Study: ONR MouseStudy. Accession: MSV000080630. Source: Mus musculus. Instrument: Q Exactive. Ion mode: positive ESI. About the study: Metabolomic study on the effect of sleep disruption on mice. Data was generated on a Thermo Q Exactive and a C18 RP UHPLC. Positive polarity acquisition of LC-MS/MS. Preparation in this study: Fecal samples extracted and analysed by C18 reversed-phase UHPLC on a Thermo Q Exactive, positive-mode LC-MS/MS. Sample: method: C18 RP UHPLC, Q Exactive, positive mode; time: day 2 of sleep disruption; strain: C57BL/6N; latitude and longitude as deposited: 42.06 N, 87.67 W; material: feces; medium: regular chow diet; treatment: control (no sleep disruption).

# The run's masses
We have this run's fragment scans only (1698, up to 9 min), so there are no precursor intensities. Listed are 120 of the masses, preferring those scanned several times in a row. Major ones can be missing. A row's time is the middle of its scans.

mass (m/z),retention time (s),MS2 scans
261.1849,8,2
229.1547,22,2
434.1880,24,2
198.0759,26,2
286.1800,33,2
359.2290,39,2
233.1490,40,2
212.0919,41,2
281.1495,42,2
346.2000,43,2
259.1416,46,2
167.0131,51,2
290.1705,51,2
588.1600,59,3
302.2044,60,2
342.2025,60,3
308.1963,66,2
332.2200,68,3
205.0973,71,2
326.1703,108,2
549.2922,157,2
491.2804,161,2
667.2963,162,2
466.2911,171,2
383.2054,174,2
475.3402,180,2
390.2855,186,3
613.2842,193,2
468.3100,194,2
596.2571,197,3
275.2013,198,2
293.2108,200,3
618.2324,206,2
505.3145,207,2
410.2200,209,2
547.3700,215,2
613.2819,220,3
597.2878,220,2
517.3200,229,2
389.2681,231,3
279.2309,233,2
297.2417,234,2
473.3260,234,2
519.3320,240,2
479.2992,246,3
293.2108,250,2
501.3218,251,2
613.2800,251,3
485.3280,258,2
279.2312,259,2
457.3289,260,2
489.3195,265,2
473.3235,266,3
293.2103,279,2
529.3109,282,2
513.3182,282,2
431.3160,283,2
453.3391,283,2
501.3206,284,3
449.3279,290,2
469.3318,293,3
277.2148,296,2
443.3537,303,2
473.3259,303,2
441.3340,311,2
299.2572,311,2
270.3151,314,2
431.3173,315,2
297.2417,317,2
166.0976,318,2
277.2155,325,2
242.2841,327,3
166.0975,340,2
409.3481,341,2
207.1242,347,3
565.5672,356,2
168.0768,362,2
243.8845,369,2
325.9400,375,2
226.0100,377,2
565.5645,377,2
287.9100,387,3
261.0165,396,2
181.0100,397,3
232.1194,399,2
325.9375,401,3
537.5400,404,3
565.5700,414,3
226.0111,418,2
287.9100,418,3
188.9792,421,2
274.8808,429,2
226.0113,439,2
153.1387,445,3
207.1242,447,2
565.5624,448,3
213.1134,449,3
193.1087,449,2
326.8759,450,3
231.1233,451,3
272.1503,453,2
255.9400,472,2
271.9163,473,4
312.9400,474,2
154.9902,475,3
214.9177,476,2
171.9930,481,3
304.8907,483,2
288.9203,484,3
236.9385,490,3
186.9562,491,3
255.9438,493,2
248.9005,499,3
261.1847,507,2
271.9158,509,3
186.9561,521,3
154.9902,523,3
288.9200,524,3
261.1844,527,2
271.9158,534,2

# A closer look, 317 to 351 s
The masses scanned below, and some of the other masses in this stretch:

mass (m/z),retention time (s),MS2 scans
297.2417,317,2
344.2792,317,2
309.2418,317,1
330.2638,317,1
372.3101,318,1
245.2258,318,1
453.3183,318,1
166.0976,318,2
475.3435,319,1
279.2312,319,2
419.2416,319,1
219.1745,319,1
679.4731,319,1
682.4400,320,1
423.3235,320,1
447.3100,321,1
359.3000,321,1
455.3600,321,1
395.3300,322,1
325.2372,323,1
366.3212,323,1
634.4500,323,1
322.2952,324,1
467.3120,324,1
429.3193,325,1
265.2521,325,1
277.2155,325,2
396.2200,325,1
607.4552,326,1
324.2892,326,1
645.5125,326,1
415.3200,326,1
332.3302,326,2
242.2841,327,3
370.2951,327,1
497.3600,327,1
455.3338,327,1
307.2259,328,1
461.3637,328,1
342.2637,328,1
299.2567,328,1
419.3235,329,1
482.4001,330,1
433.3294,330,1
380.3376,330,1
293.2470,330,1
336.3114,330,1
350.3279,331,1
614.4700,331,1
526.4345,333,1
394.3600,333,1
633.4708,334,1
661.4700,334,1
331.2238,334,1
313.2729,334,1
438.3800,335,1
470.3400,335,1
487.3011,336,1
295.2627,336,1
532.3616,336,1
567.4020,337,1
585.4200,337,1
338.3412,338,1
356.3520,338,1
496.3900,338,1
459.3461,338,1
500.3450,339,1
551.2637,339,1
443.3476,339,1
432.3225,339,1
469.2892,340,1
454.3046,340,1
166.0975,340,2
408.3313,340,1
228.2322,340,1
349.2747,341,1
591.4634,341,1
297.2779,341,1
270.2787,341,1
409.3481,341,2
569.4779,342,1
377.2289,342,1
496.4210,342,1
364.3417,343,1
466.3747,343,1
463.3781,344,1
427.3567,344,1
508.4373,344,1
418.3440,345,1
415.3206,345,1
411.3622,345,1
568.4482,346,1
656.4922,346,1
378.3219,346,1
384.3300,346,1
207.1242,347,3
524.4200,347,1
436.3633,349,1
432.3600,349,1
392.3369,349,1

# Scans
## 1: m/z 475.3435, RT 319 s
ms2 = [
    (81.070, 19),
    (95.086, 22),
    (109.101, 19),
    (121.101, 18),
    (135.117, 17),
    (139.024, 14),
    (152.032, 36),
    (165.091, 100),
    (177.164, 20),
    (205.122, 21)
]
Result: Ion formula C29H47O5+; adduct and structure open. A better scan would help confirm this. Estimated probability 0.90.
Peak formulas, by exact mass:
81.070 C6H9+
95.086 C7H11+
109.101 C8H13+
135.117 C10H15+
165.091 C10H13O2+
177.164 C13H21+
205.122 C13H17O2+

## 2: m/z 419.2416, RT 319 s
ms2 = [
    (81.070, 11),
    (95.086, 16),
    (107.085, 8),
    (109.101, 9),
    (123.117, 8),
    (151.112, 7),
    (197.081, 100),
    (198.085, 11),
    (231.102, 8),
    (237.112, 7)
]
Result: Ion C24H35O6+, likely [M+H]+ of C24H34O6; structure open. Estimated probability 0.84. Class: Prenol lipids.
Structure candidates for C24H34O6 [M+H]+, most likely first:
0.11 COC1=C(OC)C(=O)C(CC=C(C)CCC=C(C)CCCC(C)C(=O)O)=C(C)C1=O (in silico)
0.89 something else
Peak formulas, by exact mass:
81.070 C6H9+
95.086 C7H11+
107.085 C8H11+
109.101 C8H13+
123.117 C9H15+
151.112 C10H15O+
197.081 C10H13O4+
231.102 C14H15O3+ (C10H20O3 lost)
237.112 C13H17O4+ (C11H18O2 lost)

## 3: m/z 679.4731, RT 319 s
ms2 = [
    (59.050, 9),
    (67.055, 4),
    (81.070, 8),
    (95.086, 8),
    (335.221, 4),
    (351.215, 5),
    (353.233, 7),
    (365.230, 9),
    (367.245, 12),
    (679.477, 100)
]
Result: Best ion formula, uncertain: C37H68NaO9+. Estimated probability 0.55.
Peak formulas, by exact mass:
59.050 C3H7O+
67.055 C5H7+
81.070 C6H9+
95.086 C7H11+
679.477 C37H68NaO9+ (precursor)

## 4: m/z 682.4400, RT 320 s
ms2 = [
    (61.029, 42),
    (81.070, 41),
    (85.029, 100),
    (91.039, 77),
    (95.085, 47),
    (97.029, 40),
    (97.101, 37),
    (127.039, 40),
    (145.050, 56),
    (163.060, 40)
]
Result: Ion C33H64NO13+, likely [M+NH4]+ of C33H60O13; structure open. Estimated probability 0.90.
Peak formulas, by exact mass:
61.029 C2H5O2+
81.070 C6H9+
85.029 C4H5O2+
91.039 C3H7O3+
95.085 C7H11+
97.029 C5H5O2+
97.101 C7H13+
127.039 C6H7O3+
145.050 C6H9O4+
163.060 C6H11O5+

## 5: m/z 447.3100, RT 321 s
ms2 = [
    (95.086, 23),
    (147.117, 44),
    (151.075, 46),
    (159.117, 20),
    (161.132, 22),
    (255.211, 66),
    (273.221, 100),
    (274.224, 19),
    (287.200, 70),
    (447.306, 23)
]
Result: Ion C27H43O5+, likely [M+H]+ of C27H42O5; structure open. A better scan would help confirm this. Estimated probability 0.87.
Structure candidates for C27H42O5 [M+H]+, most likely first:
0.09 CC1COC2(OC3CC4C5CCC6CC(O)CCC6(C)C5CCC4(C)C3C2C)C(O)C1=O
0.06 CC1C2C(CC3C4CCC5CC(O)CCC5(C)C4CCC32C)OC12CCC(C(=O)O)CO2 (in silico)
0.85 something else
Peak formulas, by exact mass:
95.086 C7H11+
147.117 C11H15+
151.075 C9H11O2+
159.117 C12H15+
161.132 C12H17+
255.211 C19H27+ (C8H16O5 lost)
273.221 C19H29O+ (C8H14O4 lost)
287.200 C19H27O2+ (C8H16O3 lost)
447.306 C27H43O5+ (precursor)

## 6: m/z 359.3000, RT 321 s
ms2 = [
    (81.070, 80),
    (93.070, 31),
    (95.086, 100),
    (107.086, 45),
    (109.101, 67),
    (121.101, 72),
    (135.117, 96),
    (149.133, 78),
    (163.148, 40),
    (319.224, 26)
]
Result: Fragments with one fitting formula: 149.133 C11H17+, 135.117 C10H15+, 109.101 C8H13+, 107.086 C8H11+, 95.086 C7H11+, 93.070 C7H9+, 81.070 C6H9+. Formula: undetermined. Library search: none.

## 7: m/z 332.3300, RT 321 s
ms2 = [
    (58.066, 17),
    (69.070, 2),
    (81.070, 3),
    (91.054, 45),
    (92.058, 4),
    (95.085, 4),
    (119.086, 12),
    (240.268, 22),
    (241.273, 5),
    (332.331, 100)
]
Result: Likely Benzyl-dimethyl-tetradecylammonium, CCCCCCCCCCCCCC[N+](C)(C)Cc1ccccc1 or a close isomer (C23H42N, [M]+). Estimated probability 0.78. Class: Benzene and substituted derivatives.
Peak formulas, by exact mass:
58.066 C3H8N+
69.070 C5H9+
81.070 C6H9+
91.054 C7H7+
95.085 C7H11+
119.086 C9H11+
240.268 C16H34N+ (C7H8 lost)
332.331 C23H42N+ (precursor)

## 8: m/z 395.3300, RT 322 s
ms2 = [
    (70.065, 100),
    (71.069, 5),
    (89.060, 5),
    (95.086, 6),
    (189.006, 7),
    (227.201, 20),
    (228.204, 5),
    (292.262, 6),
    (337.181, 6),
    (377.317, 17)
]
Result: Ion C23H43N2O3+, likely [M+H]+ of C23H42N2O3; structure open. Estimated probability 0.80. Class: Carboxylic acids and derivatives. A better scan would help confirm this.
Peak formulas, by exact mass:
70.065 C4H8N+
95.086 C7H11+
227.201 C14H27O2+ (C9H16N2O lost)
292.262 C19H34NO+ (C4H9NO2 lost)
377.317 C23H41N2O2+ (H2O lost)

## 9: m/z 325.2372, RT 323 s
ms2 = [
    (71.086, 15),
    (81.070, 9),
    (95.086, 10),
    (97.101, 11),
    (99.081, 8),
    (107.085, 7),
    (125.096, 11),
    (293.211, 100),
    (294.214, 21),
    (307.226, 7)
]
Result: Tentatively the lipid FA 18:3;O2 methyl ester (C19H32O4, [M+H]+). Estimated probability 0.65.
Peak formulas, by exact mass:
71.086 C5H11+
81.070 C6H9+
95.086 C7H11+
97.101 C7H13+
99.081 C6H11O+
107.085 C8H11+
125.096 C8H13O+
293.211 C18H29O3+ (CH4O lost)
307.226 C19H31O3+ (H2O lost)

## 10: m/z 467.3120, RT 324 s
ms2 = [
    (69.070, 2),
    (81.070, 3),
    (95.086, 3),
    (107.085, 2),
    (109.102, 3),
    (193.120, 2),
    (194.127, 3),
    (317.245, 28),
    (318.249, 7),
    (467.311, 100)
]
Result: Best ion formula, uncertain: C30H43O4+. A better scan would help confirm this.

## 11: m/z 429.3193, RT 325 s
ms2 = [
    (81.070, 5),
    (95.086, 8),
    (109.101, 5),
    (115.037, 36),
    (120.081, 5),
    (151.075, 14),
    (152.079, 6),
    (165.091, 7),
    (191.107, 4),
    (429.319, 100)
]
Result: Fragments with one fitting formula: 120.081 C8H10N+, 109.101 C8H13+, 95.086 C7H11+, 81.070 C6H9+. Formula: undetermined. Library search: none.

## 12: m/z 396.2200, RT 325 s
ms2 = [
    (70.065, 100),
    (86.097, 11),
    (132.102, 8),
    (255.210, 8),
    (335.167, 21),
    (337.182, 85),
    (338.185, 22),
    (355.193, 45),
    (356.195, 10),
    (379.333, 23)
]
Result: Tentative formulas, best first: C21H34NO4S+, score 0.61. Top candidate: [M+H]+ of C21H33NO4S. Assuming C21H34NO4S+: assigned product ions: 355.193 C19H31O4S+, 337.182 C19H29O3S+, 335.167 C19H27O3S+, 255.210 C19H27+, 132.102 C6H14NO2+, 86.097 C5H12N+, 70.065 C4H8N+. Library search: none.

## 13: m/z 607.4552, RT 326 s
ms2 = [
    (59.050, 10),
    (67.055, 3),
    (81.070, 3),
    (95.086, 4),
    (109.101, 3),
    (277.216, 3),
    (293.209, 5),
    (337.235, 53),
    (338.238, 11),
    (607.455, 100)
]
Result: Best ion formula, uncertain: C34H64NaO7+.
Peak formulas, by exact mass:
59.050 C3H7O+
67.055 C5H7+
81.070 C6H9+
95.086 C7H11+
109.101 C8H13+
277.216 C18H29O2+
293.209 C16H30NaO3+
337.235 C18H34NaO4+
607.455 C34H64NaO7+ (precursor)

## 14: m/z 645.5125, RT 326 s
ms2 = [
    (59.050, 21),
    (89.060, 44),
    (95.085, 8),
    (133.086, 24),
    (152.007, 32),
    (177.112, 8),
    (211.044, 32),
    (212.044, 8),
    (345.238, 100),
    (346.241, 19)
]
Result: Fragments with one fitting formula: 95.085 C7H11+, 89.060 C4H9O2+, 59.050 C3H7O+. Formula: undetermined. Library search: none.

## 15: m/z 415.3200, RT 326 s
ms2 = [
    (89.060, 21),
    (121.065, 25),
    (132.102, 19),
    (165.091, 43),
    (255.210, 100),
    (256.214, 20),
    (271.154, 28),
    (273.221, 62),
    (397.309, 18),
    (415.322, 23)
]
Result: Losses from the precursor: H2O to 397.309. Fragments with one fitting formula: 89.060 C4H9O2+. Formula: undetermined. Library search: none.

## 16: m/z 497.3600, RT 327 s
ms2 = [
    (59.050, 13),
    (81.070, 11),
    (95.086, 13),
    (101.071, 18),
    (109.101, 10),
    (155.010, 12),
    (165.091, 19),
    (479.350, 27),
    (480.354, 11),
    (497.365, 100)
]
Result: Losses from the precursor: H2O to 479.350. Fragments with one fitting formula: 109.101 C8H13+, 101.071 C4H9N2O+, 95.086 C7H11+, 81.070 C6H9+, 59.050 C3H7O+. Tentative formulas, best first: C27H49N2O6+, score 0.50. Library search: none.

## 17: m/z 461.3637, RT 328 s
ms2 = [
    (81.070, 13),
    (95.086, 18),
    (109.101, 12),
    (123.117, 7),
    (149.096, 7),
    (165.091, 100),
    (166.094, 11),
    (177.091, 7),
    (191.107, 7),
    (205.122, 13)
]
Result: [M+H]+ of C29H48O4; a weak lead is 13'-carboxy-alpha-tocopherol, Cc1c(C)c2c(c(C)c1O)CCC(C)(CCCC(C)CCCC(C)CCCC(C)C(=O)O)O2 or something close to it. Estimated probability 0.53. Class: Prenol lipids.
Peak formulas, by exact mass:
81.070 C6H9+
95.086 C7H11+
109.101 C8H13+
123.117 C9H15+
149.096 C10H13O+
165.091 C10H13O2+
177.091 C11H13O2+
191.107 C12H15O2+
205.122 C13H17O2+

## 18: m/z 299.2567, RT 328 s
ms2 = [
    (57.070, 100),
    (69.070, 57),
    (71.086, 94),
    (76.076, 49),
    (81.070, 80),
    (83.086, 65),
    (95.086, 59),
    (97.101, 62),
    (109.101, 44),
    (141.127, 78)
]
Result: Ion C18H35O3+, likely [M+H]+ of C18H34O3; structure open. Estimated probability 0.83. Class: Fatty Acyls.
Structure candidates for C18H34O3 [M+H]+, most likely first:
0.46 9-Oxooctadecanoic acid, CCCCCCCCCC(=O)CCCCCCCC(=O)O
0.05 10-Oxooctadecanoic acid, CCCCCCCCC(=O)CCCCCCCCC(=O)O
0.04 FA 18:1+1O, CCCCCCCCC1OC1CCCCCCCC(=O)O
0.45 something else
Peak formulas, by exact mass:
57.070 C4H9+
69.070 C5H9+
71.086 C5H11+
81.070 C6H9+
83.086 C6H11+
95.086 C7H11+
97.101 C7H13+
109.101 C8H13+ (C10H22O3 lost)
141.127 C9H17O+ (C9H18O2 lost)

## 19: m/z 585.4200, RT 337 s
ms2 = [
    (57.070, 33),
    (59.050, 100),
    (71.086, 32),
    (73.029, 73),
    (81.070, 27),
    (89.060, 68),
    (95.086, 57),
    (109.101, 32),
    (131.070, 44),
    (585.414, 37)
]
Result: Fragments with one fitting formula: 109.101 C8H13+, 95.086 C7H11+, 89.060 C4H9O2+, 81.070 C6H9+, 73.029 C3H5O2+, 71.086 C5H11+, 59.050 C3H7O+, 57.070 C4H9+. Tentative formulas, best first: C29H61O11+, score 0.11. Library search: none.

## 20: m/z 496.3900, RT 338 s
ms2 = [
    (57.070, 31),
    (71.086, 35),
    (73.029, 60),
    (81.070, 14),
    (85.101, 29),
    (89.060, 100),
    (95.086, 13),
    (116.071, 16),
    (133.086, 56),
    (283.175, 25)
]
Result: Fragments with one fitting formula: 116.071 C5H10NO2+, 95.086 C7H11+, 89.060 C4H9O2+, 85.101 C6H13+, 81.070 C6H9+, 73.029 C3H5O2+, 71.086 C5H11+, 57.070 C4H9+. Formula: undetermined. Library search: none.

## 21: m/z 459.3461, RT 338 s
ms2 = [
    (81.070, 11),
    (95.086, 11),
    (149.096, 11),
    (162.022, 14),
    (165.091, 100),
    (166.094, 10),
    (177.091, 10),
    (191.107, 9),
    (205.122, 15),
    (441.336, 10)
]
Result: Ion C29H47O4+, likely [M+H]+ of C29H46O4; structure open. Estimated probability 0.73. Class: Prenol lipids.
Structure candidates for C29H46O4 [M+H]+, most likely first:
0.14 CC(=CCCC(C)CCCC(C)CCCC1(C)CCc2c(C)c(O)c(C)c(C)c2O1)C(=O)O (in silico)
0.10 Cc1c(C)c2c(c(C=O)c1O)CCC(C)(C(=O)CCC(C)CCCC(C)CCCC(C)C)O2
0.76 something else
Peak formulas, by exact mass:
81.070 C6H9+
95.086 C7H11+
149.096 C10H13O+
165.091 C10H13O2+
177.091 C11H13O2+
191.107 C12H15O2+
205.122 C13H17O2+
441.336 C29H45O3+ (H2O lost)

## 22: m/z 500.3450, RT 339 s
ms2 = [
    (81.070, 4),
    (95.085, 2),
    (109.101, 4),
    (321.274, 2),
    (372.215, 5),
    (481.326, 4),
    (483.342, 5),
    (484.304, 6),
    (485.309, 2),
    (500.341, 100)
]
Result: Fragments with one fitting formula: 109.101 C8H13+, 81.070 C6H9+. Formula: undetermined. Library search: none.

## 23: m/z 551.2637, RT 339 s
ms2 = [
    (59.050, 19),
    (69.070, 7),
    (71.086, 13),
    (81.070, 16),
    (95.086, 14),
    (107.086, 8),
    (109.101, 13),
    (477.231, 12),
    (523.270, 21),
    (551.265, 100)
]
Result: Best ion formula, uncertain: C30H40NaO8+. A better scan would help confirm this. Estimated probability 0.57.
Structure candidates for C30H40O8 [M+Na]+, most likely first:
0.11 3Beta-Acetoxydeoxodihydrogedunin, CC(=O)OC1CCC2(C)C(CC(OC(C)=O)C3(C)C2CCC2(C)C(c4ccoc4)OC(=O)C4OC423)C1(C)C
0.89 something else
Peak formulas, by exact mass:
59.050 C3H7O+
69.070 C5H9+
71.086 C5H11+
81.070 C6H9+
95.086 C7H11+
107.086 C8H11+
109.101 C8H13+
477.231 C29H33O6+
523.270 C29H40NaO7+ (CO lost)
551.265 C30H40NaO8+ (precursor)

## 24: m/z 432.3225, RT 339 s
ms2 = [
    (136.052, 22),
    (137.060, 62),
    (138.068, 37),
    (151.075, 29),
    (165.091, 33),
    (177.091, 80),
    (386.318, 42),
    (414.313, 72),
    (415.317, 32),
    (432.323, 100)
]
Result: Losses from the precursor: H2O to 414.313, CH2O2 to 386.318. Tentative formulas, best first: C25H42N3O3+, score 0.86. Top candidate: [M+H]+ of C25H41N3O3. Assuming C25H42N3O3+: assigned ions: 414.313 C25H40N3O2+, 386.318 C24H40N3O+, 177.091 C11H13O2+, 165.091 C10H13O2+, 151.075 C9H11O2+, 137.060 C8H9O2+. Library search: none.

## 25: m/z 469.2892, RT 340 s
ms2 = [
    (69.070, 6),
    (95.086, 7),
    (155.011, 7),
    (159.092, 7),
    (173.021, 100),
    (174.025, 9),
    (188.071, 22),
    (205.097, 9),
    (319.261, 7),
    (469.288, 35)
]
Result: Likely the lipid LPG O-16:1 (C22H45O8P, [M+H]+). A better scan would help confirm this. Estimated probability 0.76.
Peak formulas, by exact mass:
69.070 C5H9+
95.086 C7H11+
155.011 C3H8O5P+
173.021 C3H10O6P+
205.097 C9H18O3P+
319.261 C21H35O2+
469.288 C22H46O8P+ (precursor)

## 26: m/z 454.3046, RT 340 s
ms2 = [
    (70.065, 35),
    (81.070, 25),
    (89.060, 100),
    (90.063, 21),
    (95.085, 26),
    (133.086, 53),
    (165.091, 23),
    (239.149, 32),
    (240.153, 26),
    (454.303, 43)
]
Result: Fragments with one fitting formula: 95.085 C7H11+, 89.060 C4H9O2+, 81.070 C6H9+, 70.065 C4H8N+. Formula: undetermined. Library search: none.

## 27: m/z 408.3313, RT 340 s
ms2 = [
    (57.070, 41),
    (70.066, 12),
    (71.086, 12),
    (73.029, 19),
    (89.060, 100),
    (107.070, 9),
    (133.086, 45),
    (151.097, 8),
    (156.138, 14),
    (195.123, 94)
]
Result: [M+NH4]+ of C21H42O6; a weak lead is 2-[2-[2-(2-dodecoxyethoxy)ethoxy]ethoxy]ethyl formate, CCCCCCCCCCCCOCCOCCOCCOCCOC=O or something close to it. Estimated probability 0.69. Class: Carboxylic acids and derivatives.
Peak formulas, by exact mass:
57.070 C4H9+
71.086 C5H11+
73.029 C3H5O2+
107.070 C4H11O3+
151.097 C6H15O4+
156.138 C9H18NO+
195.123 C8H19O5+

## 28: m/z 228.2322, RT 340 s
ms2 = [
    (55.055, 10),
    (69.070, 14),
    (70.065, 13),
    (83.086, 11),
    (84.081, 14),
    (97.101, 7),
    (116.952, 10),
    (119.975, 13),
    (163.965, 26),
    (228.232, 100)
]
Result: Ion C14H30NO+, likely [M+H]+ of C14H29NO; structure open. Estimated probability 0.89.
Peak formulas, by exact mass:
55.055 C4H7+ (C10H23NO lost)
69.070 C5H9+ (C9H21NO lost)
70.065 C4H8N+ (C10H22O lost)
83.086 C6H11+ (C8H19NO lost)
84.081 C5H10N+ (C9H20O lost)
97.101 C7H13+ (C7H17NO lost)
228.232 C14H30NO+ (precursor)

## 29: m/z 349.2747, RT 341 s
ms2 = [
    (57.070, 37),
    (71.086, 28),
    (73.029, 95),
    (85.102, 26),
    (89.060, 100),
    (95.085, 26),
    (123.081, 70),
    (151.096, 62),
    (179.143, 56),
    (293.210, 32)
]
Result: Ion C22H37O3+, likely [M+H]+ of C22H36O3; structure open. A better scan would help confirm this. Estimated probability 0.78.
Structure candidates for C22H36O3 [M+H]+, most likely first:
0.26 12,15-Epoxy-13,14-dimethyleicosa-10,12,14-trienoic acid, CCCCCc1oc(C=CCCCCCCCCC(=O)O)c(C)c1C
0.74 something else
Peak formulas, by exact mass:
57.070 C4H9+
71.086 C5H11+
73.029 C3H5O2+
85.102 C6H13+
95.085 C7H11+
123.081 C8H11O+
179.143 C12H19O+ (C10H18O2 lost)
293.210 C18H29O3+ (C4H8 lost)

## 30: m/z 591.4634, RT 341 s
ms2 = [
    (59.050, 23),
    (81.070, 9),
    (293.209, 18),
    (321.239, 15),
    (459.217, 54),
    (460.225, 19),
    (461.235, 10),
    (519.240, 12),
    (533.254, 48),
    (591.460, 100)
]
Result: Best ion formula, uncertain: C36H63O6+. A better scan would help confirm this.

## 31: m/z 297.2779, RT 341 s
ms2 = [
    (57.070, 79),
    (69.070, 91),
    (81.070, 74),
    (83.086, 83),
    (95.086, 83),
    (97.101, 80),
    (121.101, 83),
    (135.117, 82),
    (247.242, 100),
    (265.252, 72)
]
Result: Tentatively the lipid FA 18:1 methyl ester (C19H36O2, [M+H]+). Estimated probability 0.65.
Peak formulas, by exact mass:
57.070 C4H9+
69.070 C5H9+
81.070 C6H9+
83.086 C6H11+
95.086 C7H11+
97.101 C7H13+
135.117 C10H15+
247.242 C18H31+
265.252 C18H33O+ (CH4O lost)

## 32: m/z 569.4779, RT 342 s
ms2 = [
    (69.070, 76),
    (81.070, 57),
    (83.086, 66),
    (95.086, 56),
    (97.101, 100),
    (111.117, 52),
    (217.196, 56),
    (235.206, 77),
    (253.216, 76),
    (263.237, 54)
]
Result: Best ion formula, uncertain: C34H65O6+. Estimated probability 0.85.
Peak formulas, by exact mass:
69.070 C5H9+
81.070 C6H9+
83.086 C6H11+
95.086 C7H11+
97.101 C7H13+
111.117 C8H15+
217.196 C16H25+
235.206 C16H27O+
253.216 C16H29O2+
263.237 C18H31O+

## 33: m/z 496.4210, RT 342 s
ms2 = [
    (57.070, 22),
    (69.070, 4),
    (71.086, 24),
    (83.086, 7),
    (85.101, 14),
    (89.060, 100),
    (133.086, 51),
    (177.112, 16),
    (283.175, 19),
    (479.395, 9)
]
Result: [M+NH4]+ of C26H54O7; a weak lead is 3,6,9,12,15,18-Hexaoxadotriacontan-1-ol, CCCCCCCCCCCCCCOCCOCCOCCOCCOCCOCCO or something close to it. Estimated probability 0.58. Class: Organooxygen compounds.
Peak formulas, by exact mass:
57.070 C4H9+
69.070 C5H9+
71.086 C5H11+
83.086 C6H11+
85.101 C6H13+
283.175 C12H27O7+
479.395 C26H55O7+ (NH3 lost)

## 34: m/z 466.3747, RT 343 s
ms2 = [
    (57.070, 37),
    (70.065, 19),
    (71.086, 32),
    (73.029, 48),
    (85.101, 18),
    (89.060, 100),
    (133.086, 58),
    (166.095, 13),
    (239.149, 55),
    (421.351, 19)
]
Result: Ion C24H52NO7+, likely [M+NH4]+ of C24H48O7; structure open. Estimated probability 0.81. Class: Carboxylic acids and derivatives. A better scan would help confirm this.
Structure candidates for C24H48O7 [M+NH4]+, most likely first:
0.05 CCCCCCCCCCCCCC(=O)OCCOCCOCCOCCOCCO
0.05 CCCCCCCCCCCCCOCCOCCOCCOCCOCCOC=O (in silico)
0.03 CCCCCCCCCCCCOCCOCCOCCOCCOCCOC(C)=O
0.87 something else
Peak formulas, by exact mass:
57.070 C4H9+
71.086 C5H11+
73.029 C3H5O2+
85.101 C6H13+
239.149 C10H23O6+
421.351 C23H49O6+ (CH3NO lost)

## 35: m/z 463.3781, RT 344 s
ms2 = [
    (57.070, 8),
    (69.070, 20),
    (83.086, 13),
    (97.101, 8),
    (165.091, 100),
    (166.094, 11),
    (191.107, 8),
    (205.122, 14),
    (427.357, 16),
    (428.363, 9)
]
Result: [M+H]+ of C29H50O4; a weak lead is Cc1c(C)c2c(c(C)c1O)CCC(C)(CCCC(C)CCCC(C)(O)CCCC(C)(C)O)O2 or something close to it. Estimated probability 0.51. Class: Prenol lipids.
Structure candidates for C29H50O4 [M+H]+, most likely first:
0.15 Cc1c(C)c2c(c(C)c1O)CCC(C)(CCCC(C)CCCC(C)(O)CCCC(C)(C)O)O2
0.05 Cc1c(C)c2c(c(C)c1O)CCC(C)(CCCC(C)CC(O)CC(C)CCCC(C)(C)O)O2
0.80 something else
Peak formulas, by exact mass:
57.070 C4H9+
69.070 C5H9+
83.086 C6H11+
97.101 C7H13+
165.091 C10H13O2+
191.107 C12H15O2+
205.122 C13H17O2+
427.357 C29H47O2+ (2 H2O lost)

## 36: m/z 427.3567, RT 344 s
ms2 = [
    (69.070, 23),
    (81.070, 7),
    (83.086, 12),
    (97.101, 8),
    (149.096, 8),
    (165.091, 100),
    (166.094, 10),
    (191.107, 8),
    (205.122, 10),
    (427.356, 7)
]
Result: Appears at about the same time as scan 35, and the two masses fit one molecule, C29H50O4, as [M+H]+ there and [M+H-2H2O]+ here. That would make the ion C29H47O2+.
Structure candidates for C29H46O2 [M+H]+, most likely first:
0.49 CC(C)=CCCC(C)=CCCC(C)CCCC1(C)CCc2c(C)c(O)c(C)c(C)c2O1
0.51 something else
Peak formulas, by exact mass:
69.070 C5H9+
81.070 C6H9+
83.086 C6H11+
97.101 C7H13+
149.096 C10H13O+
165.091 C10H13O2+
191.107 C12H15O2+
205.122 C13H17O2+
427.356 C29H47O2+ (precursor)

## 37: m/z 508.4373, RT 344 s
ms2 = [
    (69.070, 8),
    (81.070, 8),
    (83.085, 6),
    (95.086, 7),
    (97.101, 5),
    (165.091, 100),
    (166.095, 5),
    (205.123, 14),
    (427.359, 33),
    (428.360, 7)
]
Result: Ion C31H58NO4+, likely [M+NH4]+ of C31H54O4; structure open. Estimated probability 0.84. Class: Prenol lipids.
Peak formulas, by exact mass:
69.070 C5H9+
81.070 C6H9+
83.085 C6H11+
95.086 C7H11+
97.101 C7H13+
165.091 C10H13O2+
205.123 C13H17O2+
427.359 C29H47O2+

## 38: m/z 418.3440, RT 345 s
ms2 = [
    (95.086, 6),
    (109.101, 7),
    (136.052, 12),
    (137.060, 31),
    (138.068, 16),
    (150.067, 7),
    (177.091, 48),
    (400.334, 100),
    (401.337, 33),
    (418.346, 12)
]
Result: Losses from the precursor: H2O to 400.334. Tentative formulas, best first: C25H44N3O2+, score 0.70. Top candidate: [M+H]+ of C25H43N3O2. Assuming C25H44N3O2+: assigned product ions: 400.334 C25H42N3O+, 177.091 C11H13O2+, 137.060 C8H9O2+, 109.101 C8H13+, 95.086 C7H11+. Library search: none.

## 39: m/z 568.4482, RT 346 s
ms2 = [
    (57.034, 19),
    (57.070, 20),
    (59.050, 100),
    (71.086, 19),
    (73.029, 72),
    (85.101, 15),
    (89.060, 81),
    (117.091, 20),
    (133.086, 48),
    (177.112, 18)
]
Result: Fragments with one fitting formula: 89.060 C4H9O2+, 85.101 C6H13+, 73.029 C3H5O2+, 71.086 C5H11+, 59.050 C3H7O+, 57.070 C4H9+, 57.034 C3H5O+. Formula: undetermined. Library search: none.

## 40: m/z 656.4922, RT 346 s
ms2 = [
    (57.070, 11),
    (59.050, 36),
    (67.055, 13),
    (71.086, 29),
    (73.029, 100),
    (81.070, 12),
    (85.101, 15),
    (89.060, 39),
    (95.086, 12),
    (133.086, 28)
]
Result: Ion C33H70NO11+, likely [M+NH4]+ of C33H66O11; structure open. Estimated probability 0.89.
Structure candidates for C33H66O11 [M+NH4]+, most likely first:
0.05 CCCCCCCCCCCCCOCCOCCOCCOCCOCCOCCOCCOCCOCCC(=O)OC
0.05 CCCCCCCCCCCCCOCCOCCOCCOCCOCCOCCOCCOCCOCCOC(C)=O
0.03 CCCCCCCCCCOCCOCCOCCOCCOCCOCCOCCOCCOCCC(=O)OC(C)(C)C
0.87 something else
Peak formulas, by exact mass:
57.070 C4H9+
59.050 C3H7O+
67.055 C5H7+
71.086 C5H11+
73.029 C3H5O2+
81.070 C6H9+
85.101 C6H13+
89.060 C4H9O2+
95.086 C7H11+
133.086 C6H13O3+

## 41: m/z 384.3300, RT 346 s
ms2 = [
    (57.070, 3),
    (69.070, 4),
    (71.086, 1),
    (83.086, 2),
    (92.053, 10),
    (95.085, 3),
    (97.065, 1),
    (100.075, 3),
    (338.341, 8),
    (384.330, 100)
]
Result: Tentative formulas, best first: C23H46NOS+, score 0.68. Top candidate: [M+H]+ of C23H45NOS. Assuming C23H46NOS+: fragment formulas: 338.341 C22H44NO+, 100.075 C5H10NO+, 97.065 C6H9O+, 95.085 C7H11+, 92.053 C3H10NS+, 83.086 C6H11+, 71.086 C5H11+, 69.070 C5H9+, 57.070 C4H9+. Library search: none.

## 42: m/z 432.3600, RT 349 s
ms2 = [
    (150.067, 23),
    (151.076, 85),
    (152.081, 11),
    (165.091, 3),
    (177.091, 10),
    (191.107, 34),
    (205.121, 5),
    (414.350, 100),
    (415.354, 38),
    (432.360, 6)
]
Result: Losses from the precursor: H2O to 414.350. Tentative formulas, best first: C26H46N3O2+, score 0.60. Top candidate: [M+H]+ of C26H45N3O2. Assuming C26H46N3O2+: fragments: 414.350 C26H44N3O+, 191.107 C12H15O2+, 177.091 C11H13O2+, 151.076 C9H11O2+. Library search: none.

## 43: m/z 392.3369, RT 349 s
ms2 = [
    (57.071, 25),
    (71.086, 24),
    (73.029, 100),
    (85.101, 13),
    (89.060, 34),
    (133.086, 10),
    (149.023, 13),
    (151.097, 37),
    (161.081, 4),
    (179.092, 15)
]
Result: Ion C21H46NO5+, likely [M+NH4]+ of C21H42O5; structure open. Estimated probability 0.78.
Structure candidates for C21H42O5 [M+NH4]+, most likely first:
0.19 CCCCCCCCCCCCCCOCCOCCOCCOC=O (in silico)
0.81 something else
Peak formulas, by exact mass:
57.071 C4H9+
71.086 C5H11+
73.029 C3H5O2+
85.101 C6H13+
151.097 C6H15O4+
161.081 C7H13O4+
179.092 C7H15O5+

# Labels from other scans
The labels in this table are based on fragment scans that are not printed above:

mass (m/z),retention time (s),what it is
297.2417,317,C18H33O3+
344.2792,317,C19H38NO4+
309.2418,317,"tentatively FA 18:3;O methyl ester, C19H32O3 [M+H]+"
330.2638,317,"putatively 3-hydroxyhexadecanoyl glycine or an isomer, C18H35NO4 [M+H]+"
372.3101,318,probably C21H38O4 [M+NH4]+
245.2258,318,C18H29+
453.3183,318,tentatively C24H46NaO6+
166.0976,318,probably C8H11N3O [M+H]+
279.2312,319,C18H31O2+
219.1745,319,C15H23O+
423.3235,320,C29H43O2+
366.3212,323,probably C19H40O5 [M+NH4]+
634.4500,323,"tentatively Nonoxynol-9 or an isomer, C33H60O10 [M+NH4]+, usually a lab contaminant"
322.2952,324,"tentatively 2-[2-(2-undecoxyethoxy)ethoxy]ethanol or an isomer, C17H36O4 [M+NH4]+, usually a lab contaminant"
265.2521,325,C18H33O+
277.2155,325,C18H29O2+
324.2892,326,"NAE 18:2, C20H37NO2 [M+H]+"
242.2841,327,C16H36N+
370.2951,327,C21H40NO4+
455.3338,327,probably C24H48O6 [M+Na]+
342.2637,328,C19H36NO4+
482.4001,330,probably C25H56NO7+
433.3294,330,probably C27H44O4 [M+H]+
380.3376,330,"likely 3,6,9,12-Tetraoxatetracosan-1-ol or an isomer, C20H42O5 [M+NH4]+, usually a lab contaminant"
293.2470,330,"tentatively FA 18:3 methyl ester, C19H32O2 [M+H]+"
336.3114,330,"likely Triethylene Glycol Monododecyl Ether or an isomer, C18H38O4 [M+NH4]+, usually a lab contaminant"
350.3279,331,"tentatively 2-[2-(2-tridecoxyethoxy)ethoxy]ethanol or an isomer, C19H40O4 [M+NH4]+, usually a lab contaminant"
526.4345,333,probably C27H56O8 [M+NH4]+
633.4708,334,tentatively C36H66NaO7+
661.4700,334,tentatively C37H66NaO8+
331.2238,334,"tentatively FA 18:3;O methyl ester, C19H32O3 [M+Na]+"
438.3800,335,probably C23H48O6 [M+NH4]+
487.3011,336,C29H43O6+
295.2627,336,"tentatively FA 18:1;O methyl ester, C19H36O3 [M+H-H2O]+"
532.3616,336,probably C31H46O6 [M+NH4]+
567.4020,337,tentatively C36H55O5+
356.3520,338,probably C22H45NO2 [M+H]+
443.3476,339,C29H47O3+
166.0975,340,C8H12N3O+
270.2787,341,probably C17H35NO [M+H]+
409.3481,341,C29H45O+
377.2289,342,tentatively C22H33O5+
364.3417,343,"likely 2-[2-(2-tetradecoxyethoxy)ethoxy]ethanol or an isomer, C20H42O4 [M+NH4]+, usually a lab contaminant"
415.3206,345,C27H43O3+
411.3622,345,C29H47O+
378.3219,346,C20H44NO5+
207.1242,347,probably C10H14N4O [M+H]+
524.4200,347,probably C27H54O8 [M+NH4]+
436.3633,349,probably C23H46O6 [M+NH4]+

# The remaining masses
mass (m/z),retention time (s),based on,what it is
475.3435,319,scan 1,probably C29H47O5+
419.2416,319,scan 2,probably C24H34O6 [M+H]+
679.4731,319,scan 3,tentatively C37H68NaO9+
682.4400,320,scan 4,probably C33H60O13 [M+NH4]+
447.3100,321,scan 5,probably C27H42O5 [M+H]+
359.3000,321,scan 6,no label
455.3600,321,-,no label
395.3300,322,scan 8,probably C23H42N2O3 [M+H]+
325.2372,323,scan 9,"tentatively FA 18:3;O2 methyl ester, C19H32O4 [M+H]+"
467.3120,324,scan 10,tentatively C30H43O4+
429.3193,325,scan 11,no label
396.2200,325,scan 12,no label
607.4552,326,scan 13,tentatively C34H64NaO7+
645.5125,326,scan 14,no label
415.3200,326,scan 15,no label
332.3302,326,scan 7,"likely Benzyl-dimethyl-tetradecylammonium or an isomer, C23H42N [M]+, usually a lab contaminant"
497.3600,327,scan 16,no label
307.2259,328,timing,probably [M+H-H2O]+ of the molecule that gives 325.2372 (tentatively FA 18:3;O2 methyl ester)
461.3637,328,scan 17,"tentatively 13'-carboxy-alpha-tocopherol or an isomer, C29H48O4 [M+H]+"
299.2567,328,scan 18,probably C18H34O3 [M+H]+
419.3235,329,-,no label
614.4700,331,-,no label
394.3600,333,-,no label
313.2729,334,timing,probably [M+H]+ of the molecule that gives 295.2627 (tentatively FA 18:1;O methyl ester)
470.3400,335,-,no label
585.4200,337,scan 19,no label
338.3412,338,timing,probably [M+H-H2O]+ of the molecule that gives 356.3520 (C22H45NO2)
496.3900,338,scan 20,no label
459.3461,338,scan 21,probably C29H46O4 [M+H]+
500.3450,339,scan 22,no label
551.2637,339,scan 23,tentatively C30H40NaO8+
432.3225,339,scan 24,no label
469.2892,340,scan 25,"likely LPG O-16:1, C22H45O8P [M+H]+"
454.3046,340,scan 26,no label
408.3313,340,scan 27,"tentatively 2-[2-[2-(2-dodecoxyethoxy)ethoxy]ethoxy]ethyl formate or an isomer, C21H42O6 [M+NH4]+, usually a lab contaminant"
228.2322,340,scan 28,probably C14H29NO [M+H]+
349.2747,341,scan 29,probably C22H36O3 [M+H]+
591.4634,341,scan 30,tentatively C36H63O6+
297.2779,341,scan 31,"tentatively FA 18:1 methyl ester, C19H36O2 [M+H]+"
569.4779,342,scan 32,tentatively C34H65O6+
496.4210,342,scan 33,"tentatively 3,6,9,12,15,18-Hexaoxadotriacontan-1-ol or an isomer, C26H54O7 [M+NH4]+, usually a lab contaminant"
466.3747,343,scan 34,probably C24H48O7 [M+NH4]+
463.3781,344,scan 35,"tentatively Cc1c(C)c2c(c(C)c1O)CCC(C)(CCCC(C)CCCC(C)(O)CCCC(C)(C)O)O2 or an isomer, C29H50O4 [M+H]+"
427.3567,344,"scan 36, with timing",probably [M+H-2H2O]+ of the molecule that gives 463.3781 (C29H50O4)
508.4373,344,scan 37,probably C31H54O4 [M+NH4]+
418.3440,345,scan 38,no label
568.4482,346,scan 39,no label
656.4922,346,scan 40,probably C33H66O11 [M+NH4]+
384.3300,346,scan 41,no label
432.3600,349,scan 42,no label
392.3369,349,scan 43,probably C21H42O5 [M+NH4]+

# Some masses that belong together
- At 323 s, 2 masses probably come from one molecule, tentatively FA 18:3;O2 methyl ester (C19H32O4): 325.2372 [M+H]+ and 307.2259 [M+H-H2O]+.
- At 336 s, 2 masses probably come from one molecule, tentatively FA 18:1;O methyl ester (C19H36O3): 295.2627 [M+H-H2O]+ and 313.2729 [M+H]+.
- At 338 s, 2 masses probably come from one molecule, C22H45NO2: 356.3520 [M+H]+ and 338.3412 [M+H-H2O]+.
- At 344 s, 2 masses probably come from one molecule, tentatively Cc1c(C)c2c(c(C)c1O)CCC(C)(CCCC(C)CCCC(C)(O)CCCC(C)(C)O)O2 or an isomer (C29H50O4): 463.3781 [M+H]+ and 427.3567 [M+H-2H2O]+.